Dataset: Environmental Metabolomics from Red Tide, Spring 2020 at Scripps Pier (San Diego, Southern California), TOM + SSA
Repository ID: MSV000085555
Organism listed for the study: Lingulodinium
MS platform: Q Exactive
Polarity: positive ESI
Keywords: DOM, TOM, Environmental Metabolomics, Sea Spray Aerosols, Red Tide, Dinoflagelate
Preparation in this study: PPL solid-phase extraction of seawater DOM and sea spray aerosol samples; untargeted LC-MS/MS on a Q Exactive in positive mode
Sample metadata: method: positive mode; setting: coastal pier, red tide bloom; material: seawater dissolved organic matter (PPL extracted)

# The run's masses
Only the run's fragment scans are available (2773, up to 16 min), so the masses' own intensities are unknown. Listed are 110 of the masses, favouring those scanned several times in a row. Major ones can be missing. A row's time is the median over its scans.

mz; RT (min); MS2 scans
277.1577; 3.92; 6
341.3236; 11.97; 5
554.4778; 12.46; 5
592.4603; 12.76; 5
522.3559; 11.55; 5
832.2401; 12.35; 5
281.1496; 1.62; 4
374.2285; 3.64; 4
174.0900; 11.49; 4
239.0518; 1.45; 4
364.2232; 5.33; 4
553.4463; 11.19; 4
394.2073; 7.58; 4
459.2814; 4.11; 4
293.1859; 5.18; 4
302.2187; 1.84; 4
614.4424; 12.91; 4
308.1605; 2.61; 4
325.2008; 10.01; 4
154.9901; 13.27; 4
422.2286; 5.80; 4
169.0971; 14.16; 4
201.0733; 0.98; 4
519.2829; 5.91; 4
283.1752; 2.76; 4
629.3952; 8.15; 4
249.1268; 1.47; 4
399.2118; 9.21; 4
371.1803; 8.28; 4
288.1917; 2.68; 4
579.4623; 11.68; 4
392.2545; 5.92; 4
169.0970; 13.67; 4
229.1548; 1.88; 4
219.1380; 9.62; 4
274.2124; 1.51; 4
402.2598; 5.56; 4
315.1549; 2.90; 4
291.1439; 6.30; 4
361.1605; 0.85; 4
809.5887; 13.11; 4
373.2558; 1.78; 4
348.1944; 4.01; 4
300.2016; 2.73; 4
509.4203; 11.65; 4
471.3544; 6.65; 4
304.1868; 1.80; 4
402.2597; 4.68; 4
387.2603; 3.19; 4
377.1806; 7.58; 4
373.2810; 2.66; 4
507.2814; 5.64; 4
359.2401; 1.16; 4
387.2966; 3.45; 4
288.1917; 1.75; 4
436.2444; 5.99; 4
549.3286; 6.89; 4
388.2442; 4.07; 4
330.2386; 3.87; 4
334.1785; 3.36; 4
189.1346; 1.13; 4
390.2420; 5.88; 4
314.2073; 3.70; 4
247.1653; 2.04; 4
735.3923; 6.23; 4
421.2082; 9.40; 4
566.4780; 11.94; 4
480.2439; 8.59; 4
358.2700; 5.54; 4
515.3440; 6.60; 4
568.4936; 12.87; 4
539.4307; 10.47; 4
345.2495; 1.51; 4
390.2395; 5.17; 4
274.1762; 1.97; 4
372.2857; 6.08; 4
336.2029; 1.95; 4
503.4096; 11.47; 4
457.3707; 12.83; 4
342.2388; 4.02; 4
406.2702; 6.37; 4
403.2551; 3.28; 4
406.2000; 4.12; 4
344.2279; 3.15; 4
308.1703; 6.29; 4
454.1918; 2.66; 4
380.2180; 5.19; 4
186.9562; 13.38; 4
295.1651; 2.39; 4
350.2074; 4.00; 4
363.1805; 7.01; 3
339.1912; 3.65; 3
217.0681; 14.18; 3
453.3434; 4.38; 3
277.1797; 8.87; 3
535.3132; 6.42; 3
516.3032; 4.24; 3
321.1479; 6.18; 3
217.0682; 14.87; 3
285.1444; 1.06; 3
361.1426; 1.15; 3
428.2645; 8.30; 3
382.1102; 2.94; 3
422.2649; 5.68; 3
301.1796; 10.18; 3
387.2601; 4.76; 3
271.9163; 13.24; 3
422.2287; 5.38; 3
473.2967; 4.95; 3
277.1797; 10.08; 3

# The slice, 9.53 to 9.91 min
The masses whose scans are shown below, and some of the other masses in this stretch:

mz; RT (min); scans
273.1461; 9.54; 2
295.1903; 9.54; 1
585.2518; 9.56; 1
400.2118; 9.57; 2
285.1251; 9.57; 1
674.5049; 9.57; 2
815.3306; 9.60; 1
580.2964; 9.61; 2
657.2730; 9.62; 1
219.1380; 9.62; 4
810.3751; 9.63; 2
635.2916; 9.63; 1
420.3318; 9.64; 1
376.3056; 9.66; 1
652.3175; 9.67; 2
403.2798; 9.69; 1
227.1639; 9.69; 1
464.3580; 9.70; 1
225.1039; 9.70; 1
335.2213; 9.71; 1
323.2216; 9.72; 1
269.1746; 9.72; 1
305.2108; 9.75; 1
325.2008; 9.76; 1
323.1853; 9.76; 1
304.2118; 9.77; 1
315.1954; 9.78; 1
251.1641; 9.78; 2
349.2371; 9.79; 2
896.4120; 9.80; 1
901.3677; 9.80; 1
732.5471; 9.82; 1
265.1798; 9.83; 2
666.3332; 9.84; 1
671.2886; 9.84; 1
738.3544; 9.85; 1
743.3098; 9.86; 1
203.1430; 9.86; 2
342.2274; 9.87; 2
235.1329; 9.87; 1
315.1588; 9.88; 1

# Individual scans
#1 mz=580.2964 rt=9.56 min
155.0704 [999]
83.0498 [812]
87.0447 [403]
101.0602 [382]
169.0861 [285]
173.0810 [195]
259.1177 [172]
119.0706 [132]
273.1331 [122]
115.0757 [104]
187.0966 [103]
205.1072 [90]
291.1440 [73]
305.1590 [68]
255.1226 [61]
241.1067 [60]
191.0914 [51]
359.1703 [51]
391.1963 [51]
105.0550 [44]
Likely formula C26H42O13 ([M+NH4]+, ion C26H46NO13+). Likely class: Carboxylic acids and derivatives.
Fragment ions:
m/z 391.1963 C18H31O9+
m/z 359.1703 C17H27O8+
m/z 305.1590 C14H25O7+
m/z 291.1440 C13H23O7+
m/z 273.1331 C13H21O6+
m/z 259.1177 C12H19O6+
m/z 255.1226 C13H19O5+
m/z 241.1067 C12H17O5+
m/z 205.1072 C9H17O5+
m/z 191.0914 C8H15O5+
m/z 187.0966 C9H15O4+
m/z 173.0810 C8H13O4+
m/z 169.0861 C9H13O3+
m/z 155.0704 C8H11O3+
m/z 119.0706 C5H11O3+
m/z 115.0757 C6H11O2+
m/z 105.0550 C4H9O3+
m/z 101.0602 C5H9O2+
m/z 87.0447 C4H7O2+
m/z 83.0498 C5H7O+

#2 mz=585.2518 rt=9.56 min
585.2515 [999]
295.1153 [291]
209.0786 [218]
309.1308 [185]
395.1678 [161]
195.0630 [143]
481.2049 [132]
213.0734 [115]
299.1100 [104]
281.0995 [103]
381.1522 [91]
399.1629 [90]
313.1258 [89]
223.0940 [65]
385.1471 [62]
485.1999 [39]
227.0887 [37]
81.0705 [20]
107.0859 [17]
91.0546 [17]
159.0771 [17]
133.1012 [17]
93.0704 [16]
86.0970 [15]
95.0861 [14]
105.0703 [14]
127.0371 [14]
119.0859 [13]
Comes out with scan 1, and together they fit one molecule, C26H42O13, as [M+NH4]+ there and [M+Na]+ here. So this ion is probably C26H42NaO13+.
Fragment ions:
m/z 585.2515 C26H42NaO13+ precursor
m/z 485.1999 C21H34NaO11+
m/z 481.2049 C22H34NaO10+
m/z 399.1629 C17H28NaO9+
m/z 395.1678 C18H28NaO8+
m/z 385.1471 C16H26NaO9+
m/z 381.1522 C17H26NaO8+
m/z 313.1258 C13H22NaO7+
m/z 309.1308 C14H22NaO6+
m/z 299.1100 C12H20NaO7+
m/z 295.1153 C13H20NaO6+
m/z 281.0995 C12H18NaO6+
m/z 227.0887 C9H16NaO5+
m/z 223.0940 C10H16NaO4+
m/z 213.0734 C8H14NaO5+
m/z 209.0786 C9H14NaO4+
m/z 195.0630 C8H12NaO4+
m/z 133.1012 C10H13+
m/z 127.0371 C4H8NaO3+
m/z 119.0859 C9H11+
m/z 107.0859 C8H11+
m/z 105.0703 C8H9+
m/z 95.0861 C7H11+
m/z 93.0704 C7H9+
m/z 91.0546 C7H7+
m/z 81.0705 C6H9+

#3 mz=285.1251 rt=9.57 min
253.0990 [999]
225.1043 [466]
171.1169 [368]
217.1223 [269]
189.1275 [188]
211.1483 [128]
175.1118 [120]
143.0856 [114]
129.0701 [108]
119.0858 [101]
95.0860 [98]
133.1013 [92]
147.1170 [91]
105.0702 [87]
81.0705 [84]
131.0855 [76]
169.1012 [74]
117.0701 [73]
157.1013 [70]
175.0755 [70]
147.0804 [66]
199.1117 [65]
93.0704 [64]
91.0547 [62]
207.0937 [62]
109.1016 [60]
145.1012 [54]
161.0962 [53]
Tentative composition C15H22ClO3+.
Fragment ions:
m/z 253.0990 C14H18ClO2+ (CH4O lost)
m/z 225.1043 C13H18ClO+ (C2H4O2 lost)
m/z 217.1223 C14H17O2+
m/z 207.0937 C13H16Cl+ (C2H6O3 lost)
m/z 199.1117 C14H15O+
m/z 189.1275 C13H17O+ (C2H5ClO2 lost)
m/z 175.1118 C12H15O+
m/z 171.1169 C13H15+
m/z 169.1012 C13H13+
m/z 161.0962 C11H13O+
m/z 157.1013 C12H13+
m/z 147.1170 C11H15+
m/z 147.0804 C10H11O+
m/z 145.1012 C11H13+
m/z 143.0856 C11H11+
m/z 133.1013 C10H13+
m/z 131.0855 C10H11+
m/z 129.0701 C10H9+
m/z 119.0858 C9H11+
m/z 117.0701 C9H9+
m/z 109.1016 C8H13+
m/z 105.0702 C8H9+
m/z 95.0860 C7H11+
m/z 93.0704 C7H9+
m/z 91.0547 C7H7+
m/z 81.0705 C6H9+

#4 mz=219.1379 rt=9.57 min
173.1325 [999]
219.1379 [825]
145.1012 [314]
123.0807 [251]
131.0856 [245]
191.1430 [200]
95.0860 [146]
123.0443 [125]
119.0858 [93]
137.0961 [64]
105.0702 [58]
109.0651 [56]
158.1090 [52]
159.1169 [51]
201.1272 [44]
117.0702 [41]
The ion is C14H19O2+.
Fragment ions:
m/z 219.1379 C14H19O2+ precursor
m/z 201.1272 C14H17O+ (H2O lost)
m/z 191.1430 C13H19O+ (CO lost)
m/z 173.1325 C13H17+ (CH2O2 lost)
m/z 159.1169 C12H15+ (C2H4O2 lost)
m/z 145.1012 C11H13+ (C3H6O2 lost)
m/z 137.0961 C9H13O+ (C5H6O lost)
m/z 131.0856 C10H11+ (C4H8O2 lost)
m/z 123.0807 C8H11O+ (C6H8O lost)
m/z 123.0443 C7H7O2+ (C7H12 lost)
m/z 119.0858 C9H11+
m/z 117.0702 C9H9+
m/z 109.0651 C7H9O+
m/z 105.0702 C8H9+
m/z 95.0860 C7H11+

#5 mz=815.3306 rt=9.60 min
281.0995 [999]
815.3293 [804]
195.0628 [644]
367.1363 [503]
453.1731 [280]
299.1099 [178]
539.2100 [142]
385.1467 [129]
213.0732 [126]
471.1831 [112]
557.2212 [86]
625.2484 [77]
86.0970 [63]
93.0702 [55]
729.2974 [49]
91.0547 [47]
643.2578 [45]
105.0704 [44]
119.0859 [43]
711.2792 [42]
Likely CC(O)CC(=O)OC(C)CC(=O)OC(C)CC(=O)OC(C)CC(=O)OC(C)CC(=O)OC(C)CC(=O)OC(C)CC(=O)OC(C)CC(=O)OC(C)CC(=O)O (C36H56O19, [M+Na]+). Likely class: Carboxylic acids and derivatives.
Fragment ions:
m/z 815.3293 C36H56NaO19+ precursor
m/z 643.2578 C28H44NaO15+
m/z 557.2212 C24H38NaO13+
m/z 539.2100 C24H36NaO12+
m/z 471.1831 C20H32NaO11+
m/z 453.1731 C20H30NaO10+
m/z 385.1467 C16H26NaO9+
m/z 367.1363 C16H24NaO8+
m/z 299.1099 C12H20NaO7+
m/z 281.0995 C12H18NaO6+
m/z 213.0732 C8H14NaO5+
m/z 195.0628 C8H12NaO4+
m/z 119.0859 C9H11+
m/z 105.0704 C8H9+
m/z 93.0702 C7H9+
m/z 91.0547 C7H7+
Structure candidates for C36H56O19 [M+Na]+, most likely first:
77% CC(O)CC(=O)OC(C)CC(=O)OC(C)CC(=O)OC(C)CC(=O)OC(C)CC(=O)OC(C)CC(=O)OC(C)CC(=O)OC(C)CC(=O)OC(C)CC(=O)O
23% not listed

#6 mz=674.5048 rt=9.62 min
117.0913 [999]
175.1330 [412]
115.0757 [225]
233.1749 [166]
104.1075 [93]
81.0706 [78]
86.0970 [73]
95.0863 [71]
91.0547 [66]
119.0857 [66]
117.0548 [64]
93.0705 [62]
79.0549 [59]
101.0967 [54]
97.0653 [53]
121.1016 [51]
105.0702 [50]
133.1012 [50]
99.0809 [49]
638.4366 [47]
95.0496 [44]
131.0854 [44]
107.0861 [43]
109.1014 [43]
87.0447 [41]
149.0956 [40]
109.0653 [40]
[M+NH4]+ of C33H68O12; probably PPG (11), CC(O)COC(C)COC(C)COC(C)COC(C)COC(C)COC(C)COC(C)COC(C)COC(C)COC(C)CO or a near isomer. Likely class: Organooxygen compounds.
Fragment ions:
m/z 233.1749 C12H25O4+
m/z 175.1330 C9H19O3+
m/z 149.0956 C10H13O+
m/z 133.1012 C10H13+
m/z 131.0854 C10H11+
m/z 121.1016 C9H13+
m/z 119.0857 C9H11+
m/z 117.0913 C6H13O2+
m/z 117.0548 C5H9O3+
m/z 115.0757 C6H11O2+
m/z 109.1014 C8H13+
m/z 109.0653 C7H9O+
m/z 107.0861 C8H11+
m/z 105.0702 C8H9+
m/z 101.0967 C6H13O+
m/z 99.0809 C6H11O+
m/z 97.0653 C6H9O+
m/z 95.0863 C7H11+
m/z 95.0496 C6H7O+
m/z 93.0705 C7H9+
m/z 91.0547 C7H7+
m/z 87.0447 C4H7O2+
m/z 81.0706 C6H9+
m/z 79.0549 C6H7+
Structure candidates for C33H68O12 [M+NH4]+, most likely first:
41% PPG (11), CC(O)COC(C)COC(C)COC(C)COC(C)COC(C)COC(C)COC(C)COC(C)COC(C)COC(C)CO
59% not listed

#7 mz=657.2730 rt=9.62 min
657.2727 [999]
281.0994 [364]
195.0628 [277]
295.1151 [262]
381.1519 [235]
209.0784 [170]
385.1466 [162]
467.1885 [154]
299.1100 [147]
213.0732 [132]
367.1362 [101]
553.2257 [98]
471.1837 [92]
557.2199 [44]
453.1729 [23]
Likely formula C29H46O15 ([M+Na]+, ion C29H46NaO15+). Likely class: Carboxylic acids and derivatives.
Fragment ions:
m/z 657.2727 C29H46NaO15+ precursor
m/z 557.2199 C24H38NaO13+
m/z 553.2257 C25H38NaO12+
m/z 471.1837 C20H32NaO11+
m/z 467.1885 C21H32NaO10+
m/z 453.1729 C20H30NaO10+
m/z 385.1466 C16H26NaO9+
m/z 381.1519 C17H26NaO8+
m/z 367.1362 C16H24NaO8+
m/z 299.1100 C12H20NaO7+
m/z 295.1151 C13H20NaO6+
m/z 281.0994 C12H18NaO6+
m/z 213.0732 C8H14NaO5+
m/z 209.0784 C9H14NaO4+
m/z 195.0628 C8H12NaO4+
Structure candidates for C29H46O15 [M+Na]+, most likely first:
18% COC(=O)CC(C)OC(=O)CC(C)OC(=O)CC(C)OC(=O)CC(C)OC(=O)CC(C)OC(=O)CC(C)OC(=O)CC(C)O (in silico)
82% not listed

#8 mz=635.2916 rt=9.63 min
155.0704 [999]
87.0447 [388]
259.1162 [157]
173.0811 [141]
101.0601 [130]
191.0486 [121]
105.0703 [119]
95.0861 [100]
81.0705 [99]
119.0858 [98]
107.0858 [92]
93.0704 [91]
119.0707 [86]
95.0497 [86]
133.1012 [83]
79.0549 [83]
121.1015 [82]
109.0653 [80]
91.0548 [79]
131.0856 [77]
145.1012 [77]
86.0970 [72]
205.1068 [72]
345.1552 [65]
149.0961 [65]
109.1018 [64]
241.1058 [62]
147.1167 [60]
Comes out with scan 7, and the two masses fit one molecule, C29H46O15, as [M+Na]+ there and [M+H]+ here. That would make the ion C29H47O15+.
Fragment ions:
m/z 345.1552 C16H25O8+
m/z 205.1068 C9H17O5+
m/z 173.0811 C8H13O4+
m/z 155.0704 C8H11O3+
m/z 149.0961 C10H13O+
m/z 147.1167 C11H15+
m/z 145.1012 C11H13+
m/z 133.1012 C10H13+
m/z 131.0856 C10H11+
m/z 121.1015 C9H13+
m/z 119.0858 C9H11+
m/z 119.0707 C5H11O3+
m/z 109.1018 C8H13+
m/z 109.0653 C7H9O+
m/z 107.0858 C8H11+
m/z 105.0703 C8H9+
m/z 101.0601 C5H9O2+
m/z 95.0861 C7H11+
m/z 95.0497 C6H7O+
m/z 93.0704 C7H9+
m/z 91.0548 C7H7+
m/z 87.0447 C4H7O2+
m/z 81.0705 C6H9+
m/z 79.0549 C6H7+

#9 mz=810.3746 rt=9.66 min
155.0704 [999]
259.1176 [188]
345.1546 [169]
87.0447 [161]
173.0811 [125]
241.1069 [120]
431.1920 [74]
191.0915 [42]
Appears at about the same time as scan 5, and together they fit one molecule, C36H56O19, as [M+Na]+ there and [M+NH4]+ here. Likely CC(O)CC(=O)OC(C)CC(=O)OC(C)CC(=O)OC(C)CC(=O)OC(C)CC(=O)OC(C)CC(=O)OC(C)CC(=O)OC(C)CC(=O)OC(C)CC(=O)O (C36H56O19, [M+NH4]+). Likely class: Carboxylic acids and derivatives.
Fragment ions:
m/z 431.1920 C20H31O10+
m/z 345.1546 C16H25O8+
m/z 259.1176 C12H19O6+
m/z 241.1069 C12H17O5+
m/z 191.0915 C8H15O5+
m/z 173.0811 C8H13O4+
m/z 155.0704 C8H11O3+
m/z 87.0447 C4H7O2+
Structure candidates for C36H56O19 [M+NH4]+, most likely first:
75% CC(O)CC(=O)OC(C)CC(=O)OC(C)CC(=O)OC(C)CC(=O)OC(C)CC(=O)OC(C)CC(=O)OC(C)CC(=O)OC(C)CC(=O)OC(C)CC(=O)O
25% not listed

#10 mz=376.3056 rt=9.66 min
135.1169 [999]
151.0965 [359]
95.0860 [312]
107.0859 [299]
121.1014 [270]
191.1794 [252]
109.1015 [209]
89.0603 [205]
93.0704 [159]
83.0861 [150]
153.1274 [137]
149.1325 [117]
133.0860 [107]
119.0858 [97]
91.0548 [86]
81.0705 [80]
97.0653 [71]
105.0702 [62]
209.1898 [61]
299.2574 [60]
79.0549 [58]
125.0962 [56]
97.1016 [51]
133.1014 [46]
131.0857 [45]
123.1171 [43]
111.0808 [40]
Likely formula C20H38O5 ([M+NH4]+, ion C20H42NO5+).
Fragment ions:
m/z 191.1794 C14H23+
m/z 153.1274 C10H17O+
m/z 151.0965 C6H15O4+
m/z 149.1325 C11H17+
m/z 135.1169 C10H15+
m/z 133.1014 C10H13+
m/z 131.0857 C10H11+
m/z 125.0962 C8H13O+
m/z 123.1171 C9H15+
m/z 121.1014 C9H13+
m/z 119.0858 C9H11+
m/z 111.0808 C7H11O+
m/z 109.1015 C8H13+
m/z 107.0859 C8H11+
m/z 105.0702 C8H9+
m/z 97.1016 C7H13+
m/z 97.0653 C6H9O+
m/z 95.0860 C7H11+
m/z 93.0704 C7H9+
m/z 91.0548 C7H7+
m/z 83.0861 C6H11+
m/z 81.0705 C6H9+
m/z 79.0549 C6H7+

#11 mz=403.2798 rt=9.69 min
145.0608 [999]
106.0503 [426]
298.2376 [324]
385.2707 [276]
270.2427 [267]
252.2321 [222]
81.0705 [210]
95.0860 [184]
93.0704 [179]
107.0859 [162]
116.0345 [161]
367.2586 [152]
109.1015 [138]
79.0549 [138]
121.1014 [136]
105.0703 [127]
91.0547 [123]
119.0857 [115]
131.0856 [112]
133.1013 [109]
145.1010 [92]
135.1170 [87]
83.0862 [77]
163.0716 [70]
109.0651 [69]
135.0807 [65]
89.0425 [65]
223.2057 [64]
Likely formula C20H38N2O6 ([M+H]+, ion C20H39N2O6+). Likely class: Carboxylic acids and derivatives.
Fragment ions:
m/z 385.2707 C20H37N2O5+ (H2O lost)
m/z 367.2586 C20H35N2O4+ (2 H2O lost)
m/z 298.2376 C17H32NO3+
m/z 270.2427 C16H32NO2+
m/z 252.2321 C16H30NO+
m/z 223.2057 C15H27O+
m/z 163.0716 C5H11N2O4+
m/z 145.1010 C11H13+
m/z 145.0608 C5H9N2O3+
m/z 135.1170 C10H15+
m/z 135.0807 C9H11O+
m/z 133.1013 C10H13+
m/z 131.0856 C10H11+
m/z 121.1014 C9H13+
m/z 119.0857 C9H11+
m/z 116.0345 C4H6NO3+
m/z 109.1015 C8H13+
m/z 109.0651 C7H9O+
m/z 107.0859 C8H11+
m/z 106.0503 C3H8NO3+
m/z 105.0703 C8H9+
m/z 95.0860 C7H11+
m/z 93.0704 C7H9+
m/z 91.0547 C7H7+
m/z 83.0862 C6H11+
m/z 81.0705 C6H9+
m/z 79.0549 C6H7+
Structure candidates for C20H38N2O6 [M+H]+, most likely first:
6% CCCCCCCCCCCCC(O)CC(=O)NCC(=O)NC(CO)C(=O)O (in silico)
5% CC(C)CCCCCCCCCC(O)CC(=O)NCC(=O)NC(CO)C(=O)O (in silico)
89% not listed

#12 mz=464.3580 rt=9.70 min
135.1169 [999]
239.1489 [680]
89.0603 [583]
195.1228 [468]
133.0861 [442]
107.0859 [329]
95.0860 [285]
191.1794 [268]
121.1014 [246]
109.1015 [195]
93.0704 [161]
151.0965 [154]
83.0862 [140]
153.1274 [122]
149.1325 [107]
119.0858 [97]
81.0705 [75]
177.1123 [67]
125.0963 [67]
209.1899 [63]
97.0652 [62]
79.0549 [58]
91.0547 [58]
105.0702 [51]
Likely formula C24H46O7 ([M+NH4]+, ion C24H50NO7+).
Fragment ions:
m/z 239.1489 C10H23O6+
m/z 209.1899 C14H25O+
m/z 195.1228 C8H19O5+
m/z 191.1794 C14H23+
m/z 153.1274 C10H17O+
m/z 151.0965 C6H15O4+
m/z 149.1325 C11H17+
m/z 135.1169 C10H15+
m/z 125.0963 C8H13O+
m/z 121.1014 C9H13+
m/z 119.0858 C9H11+
m/z 109.1015 C8H13+
m/z 107.0859 C8H11+
m/z 105.0702 C8H9+
m/z 97.0652 C6H9O+
m/z 95.0860 C7H11+
m/z 93.0704 C7H9+
m/z 91.0547 C7H7+
m/z 83.0862 C6H11+
m/z 81.0705 C6H9+
m/z 79.0549 C6H7+

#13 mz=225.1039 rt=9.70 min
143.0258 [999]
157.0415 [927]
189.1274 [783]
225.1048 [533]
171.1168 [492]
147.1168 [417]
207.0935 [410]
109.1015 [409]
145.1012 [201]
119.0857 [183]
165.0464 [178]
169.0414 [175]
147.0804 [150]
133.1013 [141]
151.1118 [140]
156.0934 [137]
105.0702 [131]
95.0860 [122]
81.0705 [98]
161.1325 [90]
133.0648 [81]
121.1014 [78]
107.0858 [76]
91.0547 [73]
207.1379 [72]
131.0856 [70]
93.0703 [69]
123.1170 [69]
Likely formula C13H17ClO ([M+H]+, ion C13H18ClO+).
Fragment ions:
m/z 225.1048 C13H18ClO+ precursor
m/z 207.0935 C13H16Cl+ (H2O lost)
m/z 189.1274 C13H17O+ (HCl lost)
m/z 171.1168 C13H15+
m/z 169.0414 C9H10ClO+ (C4H8 lost)
m/z 165.0464 C10H10Cl+ (C3H8O lost)
m/z 161.1325 C12H17+ (CHClO lost)
m/z 157.0415 C8H10ClO+ (C5H8 lost)
m/z 151.1118 C10H15O+ (C3H3Cl lost)
m/z 147.1168 C11H15+ (C2H3ClO lost)
m/z 147.0804 C10H11O+ (C3H7Cl lost)
m/z 145.1012 C11H13+ (C2H5ClO lost)
m/z 143.0258 C7H8ClO+ (C6H10 lost)
m/z 133.1013 C10H13+ (C3H5ClO lost)
m/z 133.0648 C9H9O+ (C4H9Cl lost)
m/z 131.0856 C10H11+ (C3H7ClO lost)
m/z 123.1170 C9H15+
m/z 121.1014 C9H13+
m/z 119.0857 C9H11+
m/z 109.1015 C8H13+
m/z 107.0858 C8H11+
m/z 105.0702 C8H9+
m/z 95.0860 C7H11+
m/z 93.0703 C7H9+
m/z 91.0547 C7H7+
m/z 81.0705 C6H9+

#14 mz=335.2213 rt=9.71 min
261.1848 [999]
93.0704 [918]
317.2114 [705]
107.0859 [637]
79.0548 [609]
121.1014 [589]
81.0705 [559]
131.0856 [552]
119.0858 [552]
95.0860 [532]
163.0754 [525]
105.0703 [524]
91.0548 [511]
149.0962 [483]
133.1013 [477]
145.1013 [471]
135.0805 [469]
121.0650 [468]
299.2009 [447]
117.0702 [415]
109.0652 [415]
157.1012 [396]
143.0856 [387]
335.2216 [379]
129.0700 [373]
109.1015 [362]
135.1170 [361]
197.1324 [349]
Likely formula C20H30O4 ([M+H]+, ion C20H31O4+).
Fragment ions:
m/z 335.2216 C20H31O4+ precursor
m/z 317.2114 C20H29O3+ (H2O lost)
m/z 299.2009 C20H27O2+ (2 H2O lost)
m/z 261.1848 C17H25O2+ (C3H6O2 lost)
m/z 163.0754 C10H11O2+
m/z 157.1012 C12H13+
m/z 149.0962 C10H13O+
m/z 145.1013 C11H13+
m/z 143.0856 C11H11+
m/z 135.1170 C10H15+
m/z 135.0805 C9H11O+
m/z 133.1013 C10H13+
m/z 131.0856 C10H11+
m/z 129.0700 C10H9+
m/z 121.1014 C9H13+
m/z 121.0650 C8H9O+
m/z 119.0858 C9H11+
m/z 117.0702 C9H9+
m/z 109.1015 C8H13+
m/z 109.0652 C7H9O+
m/z 107.0859 C8H11+
m/z 105.0703 C8H9+
m/z 95.0860 C7H11+
m/z 93.0704 C7H9+
m/z 91.0548 C7H7+
m/z 81.0705 C6H9+
m/z 79.0548 C6H7+

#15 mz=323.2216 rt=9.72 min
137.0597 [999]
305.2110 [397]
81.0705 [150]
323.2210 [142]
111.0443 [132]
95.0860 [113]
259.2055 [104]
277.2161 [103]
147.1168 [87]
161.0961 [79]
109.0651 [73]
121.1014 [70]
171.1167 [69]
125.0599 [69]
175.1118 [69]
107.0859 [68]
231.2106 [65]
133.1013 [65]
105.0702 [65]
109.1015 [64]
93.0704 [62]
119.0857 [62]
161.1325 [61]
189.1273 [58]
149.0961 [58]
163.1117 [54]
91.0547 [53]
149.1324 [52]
Likely formula C19H30O4 ([M+H]+, ion C19H31O4+).
Fragment ions:
m/z 323.2210 C19H31O4+ precursor
m/z 305.2110 C19H29O3+ (H2O lost)
m/z 277.2161 C18H29O2+ (CH2O2 lost)
m/z 259.2055 C18H27O+ (CH2O2 + H2O lost)
m/z 231.2106 C17H27+ (C2H4O4 lost)
m/z 189.1273 C13H17O+
m/z 175.1118 C12H15O+
m/z 171.1167 C13H15+
m/z 163.1117 C11H15O+
m/z 161.1325 C12H17+
m/z 161.0961 C11H13O+
m/z 149.1324 C11H17+
m/z 149.0961 C10H13O+
m/z 147.1168 C11H15+
m/z 137.0597 C8H9O2+
m/z 133.1013 C10H13+
m/z 125.0599 C7H9O2+
m/z 121.1014 C9H13+
m/z 119.0857 C9H11+
m/z 111.0443 C6H7O2+
m/z 109.1015 C8H13+
m/z 109.0651 C7H9O+
m/z 107.0859 C8H11+
m/z 105.0702 C8H9+
m/z 95.0860 C7H11+
m/z 93.0704 C7H9+
m/z 91.0547 C7H7+
m/z 81.0705 C6H9+

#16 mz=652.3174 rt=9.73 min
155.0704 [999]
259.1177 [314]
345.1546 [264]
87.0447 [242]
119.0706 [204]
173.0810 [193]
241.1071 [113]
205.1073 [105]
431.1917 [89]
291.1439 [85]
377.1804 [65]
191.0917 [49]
Comes out with scan 7, and the two masses fit one molecule, C29H46O15, as [M+Na]+ there and [M+NH4]+ here. So this ion is probably C29H50NO15+.
Fragment ions:
m/z 431.1917 C20H31O10+
m/z 377.1804 C17H29O9+
m/z 345.1546 C16H25O8+
m/z 291.1439 C13H23O7+
m/z 259.1177 C12H19O6+
m/z 241.1071 C12H17O5+
m/z 205.1073 C9H17O5+
m/z 191.0917 C8H15O5+
m/z 173.0810 C8H13O4+
m/z 155.0704 C8H11O3+
m/z 119.0706 C5H11O3+
m/z 87.0447 C4H7O2+
Structure candidates for C29H46O15 [M+NH4]+, most likely first:
15% COC(=O)CC(C)OC(=O)CC(C)OC(=O)CC(C)OC(=O)CC(C)OC(=O)CC(C)OC(=O)CC(C)OC(=O)CC(C)O (in silico)
85% not listed

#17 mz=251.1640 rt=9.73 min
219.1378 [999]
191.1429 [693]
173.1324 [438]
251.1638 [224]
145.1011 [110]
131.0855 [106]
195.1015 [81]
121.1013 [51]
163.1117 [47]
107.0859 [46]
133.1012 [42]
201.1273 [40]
Likely formula C15H22O3 ([M+H]+, ion C15H23O3+).
Fragment ions:
m/z 251.1638 C15H23O3+ precursor
m/z 219.1378 C14H19O2+ (CH4O lost)
m/z 201.1273 C14H17O+
m/z 195.1015 C11H15O3+ (C4H8 lost)
m/z 191.1429 C13H19O+ (C2H4O2 lost)
m/z 173.1324 C13H17+ (C2H6O3 lost)
m/z 163.1117 C11H15O+ (C4H8O2 lost)
m/z 145.1011 C11H13+
m/z 133.1012 C10H13+
m/z 131.0855 C10H11+
m/z 121.1013 C9H13+
m/z 107.0859 C8H11+

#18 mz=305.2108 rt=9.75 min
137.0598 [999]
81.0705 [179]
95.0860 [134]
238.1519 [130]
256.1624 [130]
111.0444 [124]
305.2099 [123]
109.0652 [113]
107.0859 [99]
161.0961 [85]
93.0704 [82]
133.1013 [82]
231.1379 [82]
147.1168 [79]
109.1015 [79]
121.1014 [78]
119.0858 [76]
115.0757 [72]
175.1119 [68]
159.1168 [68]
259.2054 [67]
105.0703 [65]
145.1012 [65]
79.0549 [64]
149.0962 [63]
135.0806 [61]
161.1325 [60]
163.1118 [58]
Appears at about the same time as scan 15, and together they fit one molecule, C19H30O4, as [M+H]+ there and [M+H-H2O]+ here. So this ion is probably C19H29O3+.
Fragment ions:
m/z 305.2099 C19H29O3+ precursor
m/z 259.2054 C18H27O+ (CH2O2 lost)
m/z 231.1379 C15H19O2+ (C4H10O lost)
m/z 175.1119 C12H15O+
m/z 163.1118 C11H15O+
m/z 161.1325 C12H17+
m/z 161.0961 C11H13O+
m/z 159.1168 C12H15+
m/z 149.0962 C10H13O+
m/z 147.1168 C11H15+
m/z 145.1012 C11H13+
m/z 137.0598 C8H9O2+
m/z 135.0806 C9H11O+
m/z 133.1013 C10H13+
m/z 121.1014 C9H13+
m/z 119.0858 C9H11+
m/z 115.0757 C6H11O2+
m/z 111.0444 C6H7O2+
m/z 109.1015 C8H13+
m/z 109.0652 C7H9O+
m/z 107.0859 C8H11+
m/z 105.0703 C8H9+
m/z 95.0860 C7H11+
m/z 93.0704 C7H9+
m/z 81.0705 C6H9+
m/z 79.0549 C6H7+

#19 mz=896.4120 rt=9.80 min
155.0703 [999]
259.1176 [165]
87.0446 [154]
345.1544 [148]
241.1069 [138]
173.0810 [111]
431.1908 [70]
Likely CC(O)CC(=O)OC(C)CC(=O)OC(C)CC(=O)OC(C)CC(=O)OC(C)CC(=O)OC(C)CC(=O)OC(C)CC(=O)OC(C)CC(=O)OC(C)CC(=O)OC(C)CC(=O)O (C40H62O21, [M+NH4]+). Likely class: Carboxylic acids and derivatives.
Fragment ions:
m/z 431.1908 C20H31O10+
m/z 345.1544 C16H25O8+
m/z 259.1176 C12H19O6+
m/z 241.1069 C12H17O5+
m/z 173.0810 C8H13O4+
m/z 155.0703 C8H11O3+
m/z 87.0446 C4H7O2+
Structure candidates for C40H62O21 [M+NH4]+, most likely first:
70% CC(O)CC(=O)OC(C)CC(=O)OC(C)CC(=O)OC(C)CC(=O)OC(C)CC(=O)OC(C)CC(=O)OC(C)CC(=O)OC(C)CC(=O)OC(C)CC(=O)OC(C)CC(=O)O
30% not listed

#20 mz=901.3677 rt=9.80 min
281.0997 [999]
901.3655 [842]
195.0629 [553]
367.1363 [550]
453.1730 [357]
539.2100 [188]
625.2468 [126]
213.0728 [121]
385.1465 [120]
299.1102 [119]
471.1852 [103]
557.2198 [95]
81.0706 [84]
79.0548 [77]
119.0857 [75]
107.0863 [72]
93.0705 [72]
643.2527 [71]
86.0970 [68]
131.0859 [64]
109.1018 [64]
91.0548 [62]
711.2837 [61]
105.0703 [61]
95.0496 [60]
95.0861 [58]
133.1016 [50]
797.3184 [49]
Appears at about the same time as scan 19, and the two masses fit one molecule, C40H62O21, as [M+NH4]+ there and [M+Na]+ here. Likely CC(O)CC(=O)OC(C)CC(=O)OC(C)CC(=O)OC(C)CC(=O)OC(C)CC(=O)OC(C)CC(=O)OC(C)CC(=O)OC(C)CC(=O)OC(C)CC(=O)OC(C)CC(=O)O (C40H62O21, [M+Na]+). Likely class: Carboxylic acids and derivatives.
Fragment ions:
m/z 901.3655 C40H62NaO21+ precursor
m/z 711.2837 C32H48NaO16+
m/z 625.2468 C28H42NaO14+
m/z 557.2198 C24H38NaO13+
m/z 539.2100 C24H36NaO12+
m/z 471.1852 C20H32NaO11+
m/z 453.1730 C20H30NaO10+
m/z 385.1465 C16H26NaO9+
m/z 367.1363 C16H24NaO8+
m/z 299.1102 C12H20NaO7+
m/z 281.0997 C12H18NaO6+
m/z 213.0728 C8H14NaO5+
m/z 195.0629 C8H12NaO4+
m/z 133.1016 C10H13+
m/z 131.0859 C10H11+
m/z 119.0857 C9H11+
m/z 109.1018 C8H13+
m/z 107.0863 C8H11+
m/z 105.0703 C8H9+
m/z 95.0861 C7H11+
m/z 95.0496 C6H7O+
m/z 93.0705 C7H9+
m/z 91.0548 C7H7+
m/z 81.0706 C6H9+
m/z 79.0548 C6H7+
Structure candidates for C40H62O21 [M+Na]+, most likely first:
74% CC(O)CC(=O)OC(C)CC(=O)OC(C)CC(=O)OC(C)CC(=O)OC(C)CC(=O)OC(C)CC(=O)OC(C)CC(=O)OC(C)CC(=O)OC(C)CC(=O)OC(C)CC(=O)O
26% not listed

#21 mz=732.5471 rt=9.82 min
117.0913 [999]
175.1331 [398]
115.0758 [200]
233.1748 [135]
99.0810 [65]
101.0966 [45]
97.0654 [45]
[M+NH4]+ of C36H74O13; best candidate, uncertain: PPG (12), CC(O)COC(C)COC(C)COC(C)COC(C)COC(C)COC(C)COC(C)COC(C)COC(C)COC(C)COC(C)CO. Likely class: Organooxygen compounds.
Fragment ions:
m/z 233.1748 C12H25O4+
m/z 175.1331 C9H19O3+
m/z 117.0913 C6H13O2+
m/z 115.0758 C6H11O2+
m/z 101.0966 C6H13O+
m/z 99.0810 C6H11O+
m/z 97.0654 C6H9O+
Structure candidates for C36H74O13 [M+NH4]+, most likely first:
67% PPG (12), CC(O)COC(C)COC(C)COC(C)COC(C)COC(C)COC(C)COC(C)COC(C)COC(C)COC(C)COC(C)CO
5% OCCCOCCCOCCCOCCCOCCCOCCCOCCCOCCCOCCCOCCCOCCCOCCCO
28% not listed

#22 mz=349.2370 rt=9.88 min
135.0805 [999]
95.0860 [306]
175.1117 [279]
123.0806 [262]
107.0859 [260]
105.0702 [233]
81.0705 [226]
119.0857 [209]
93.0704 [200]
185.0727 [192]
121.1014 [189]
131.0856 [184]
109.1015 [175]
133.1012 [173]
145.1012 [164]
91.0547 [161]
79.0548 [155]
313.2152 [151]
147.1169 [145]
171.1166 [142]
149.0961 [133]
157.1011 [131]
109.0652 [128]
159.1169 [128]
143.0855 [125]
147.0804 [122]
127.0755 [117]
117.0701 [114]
Likely formula C21H32O4 ([M+H]+, ion C21H33O4+).
Fragment ions:
m/z 175.1117 C12H15O+
m/z 171.1166 C13H15+
m/z 159.1169 C12H15+
m/z 157.1011 C12H13+
m/z 149.0961 C10H13O+
m/z 147.1169 C11H15+
m/z 147.0804 C10H11O+
m/z 145.1012 C11H13+
m/z 143.0855 C11H11+
m/z 135.0805 C9H11O+
m/z 133.1012 C10H13+
m/z 131.0856 C10H11+
m/z 127.0755 C7H11O2+
m/z 123.0806 C8H11O+
m/z 121.1014 C9H13+
m/z 119.0857 C9H11+
m/z 117.0701 C9H9+
m/z 109.1015 C8H13+
m/z 109.0652 C7H9O+
m/z 107.0859 C8H11+
m/z 105.0702 C8H9+
m/z 95.0860 C7H11+
m/z 93.0704 C7H9+
m/z 91.0547 C7H7+
m/z 81.0705 C6H9+
m/z 79.0548 C6H7+

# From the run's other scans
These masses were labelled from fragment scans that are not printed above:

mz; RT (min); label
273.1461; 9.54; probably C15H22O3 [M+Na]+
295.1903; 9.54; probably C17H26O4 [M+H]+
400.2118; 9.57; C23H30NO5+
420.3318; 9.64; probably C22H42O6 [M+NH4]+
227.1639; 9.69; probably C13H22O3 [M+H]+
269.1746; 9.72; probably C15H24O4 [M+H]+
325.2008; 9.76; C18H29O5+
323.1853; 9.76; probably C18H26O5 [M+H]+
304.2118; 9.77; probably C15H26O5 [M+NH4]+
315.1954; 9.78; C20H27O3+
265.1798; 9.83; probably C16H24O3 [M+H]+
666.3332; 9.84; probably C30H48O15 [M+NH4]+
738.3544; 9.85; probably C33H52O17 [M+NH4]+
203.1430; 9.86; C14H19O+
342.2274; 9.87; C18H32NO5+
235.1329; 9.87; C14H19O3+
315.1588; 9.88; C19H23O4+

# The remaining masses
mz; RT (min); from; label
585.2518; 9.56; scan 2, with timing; probably [M+Na]+ of the molecule that gives 580.2964 (C26H42O13)
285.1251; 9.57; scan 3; tentatively C15H22ClO3+
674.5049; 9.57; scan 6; likely PPG (11) or an isomer, C33H68O12 [M+NH4]+, usually a lab contaminant
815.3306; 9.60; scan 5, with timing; probably [M+Na]+ of the molecule that gives 810.3751 (C36H56O19), usually a lab contaminant
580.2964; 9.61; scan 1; probably C26H42O13 [M+NH4]+
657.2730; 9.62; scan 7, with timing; probably [M+Na]+ of the molecule that gives 652.3175 (C29H46O15)
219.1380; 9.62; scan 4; C14H19O2+
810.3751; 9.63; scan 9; likely CC(O)CC(=O)OC(C)CC(=O)OC(C)CC(=O)OC(C)CC(=O)OC(C)CC(=O)OC(C)CC(=O)OC(C)CC(=O)OC(C)CC(=O)OC(C)CC(=O)O, C36H56O19 [M+NH4]+, usually a lab contaminant
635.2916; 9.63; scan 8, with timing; probably [M+H]+ of the molecule that gives 652.3175 (C29H46O15)
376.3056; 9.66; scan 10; probably C20H38O5 [M+NH4]+
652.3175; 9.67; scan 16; probably C29H46O15 [M+NH4]+
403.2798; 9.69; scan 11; probably C20H38N2O6 [M+H]+
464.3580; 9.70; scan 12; probably C24H46O7 [M+NH4]+
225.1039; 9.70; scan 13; probably C13H17ClO [M+H]+
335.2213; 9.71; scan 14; probably C20H30O4 [M+H]+
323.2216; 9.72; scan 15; probably C19H30O4 [M+H]+
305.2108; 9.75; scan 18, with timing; probably [M+H-H2O]+ of the molecule that gives 323.2216 (C19H30O4)
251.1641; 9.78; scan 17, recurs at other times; probably C15H22O3 [M+H]+ (perhaps background, or a peak's tail)
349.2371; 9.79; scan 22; probably C21H32O4 [M+H]+
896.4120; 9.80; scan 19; likely CC(O)CC(=O)OC(C)CC(=O)OC(C)CC(=O)OC(C)CC(=O)OC(C)CC(=O)OC(C)CC(=O)OC(C)CC(=O)OC(C)CC(=O)OC(C)CC(=O)OC(C)CC(=O)O, C40H62O21 [M+NH4]+
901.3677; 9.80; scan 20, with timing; probably [M+Na]+ of the molecule that gives 896.4120 (C40H62O21)
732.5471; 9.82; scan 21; tentatively PPG (12), C36H74O13 [M+NH4]+, usually a lab contaminant
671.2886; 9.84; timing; probably [M+Na]+ of the molecule that gives 666.3332 (C30H48O15)
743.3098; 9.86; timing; probably [M+Na]+ of the molecule that gives 738.3544 (C33H52O17)

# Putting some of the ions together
- At 9.61 min, 2 masses probably come from one molecule, C26H42O13: 580.2964 [M+NH4]+ and 585.2518 [M+Na]+.
- At 9.63 min, 2 masses probably come from one molecule, likely CC(O)CC(=O)OC(C)CC(=O)OC(C)CC(=O)OC(C)CC(=O)OC(C)CC(=O)OC(C)CC(=O)OC(C)CC(=O)OC(C)CC(=O)OC(C)CC(=O)O (C36H56O19), usually a lab contaminant: 810.3751 [M+NH4]+ and 815.3306 [M+Na]+.
- At 9.67 min, 3 masses probably come from one molecule, C29H46O15: 652.3175 [M+NH4]+, 635.2916 [M+H]+ and 657.2730 [M+Na]+.
- At 9.72 min, 2 masses probably come from one molecule, C19H30O4: 323.2216 [M+H]+ and 305.2108 [M+H-H2O]+.
- At 9.80 min, 2 masses probably come from one molecule, likely CC(O)CC(=O)OC(C)CC(=O)OC(C)CC(=O)OC(C)CC(=O)OC(C)CC(=O)OC(C)CC(=O)OC(C)CC(=O)OC(C)CC(=O)OC(C)CC(=O)OC(C)CC(=O)O (C40H62O21): 896.4120 [M+NH4]+ and 901.3677 [M+Na]+.
- At 9.84 min, 2 masses probably come from one molecule, C30H48O15: 666.3332 [M+NH4]+ and 671.2886 [M+Na]+.
- At 9.85 min, 2 masses probably come from one molecule, C33H52O17: 738.3544 [M+NH4]+ and 743.3098 [M+Na]+.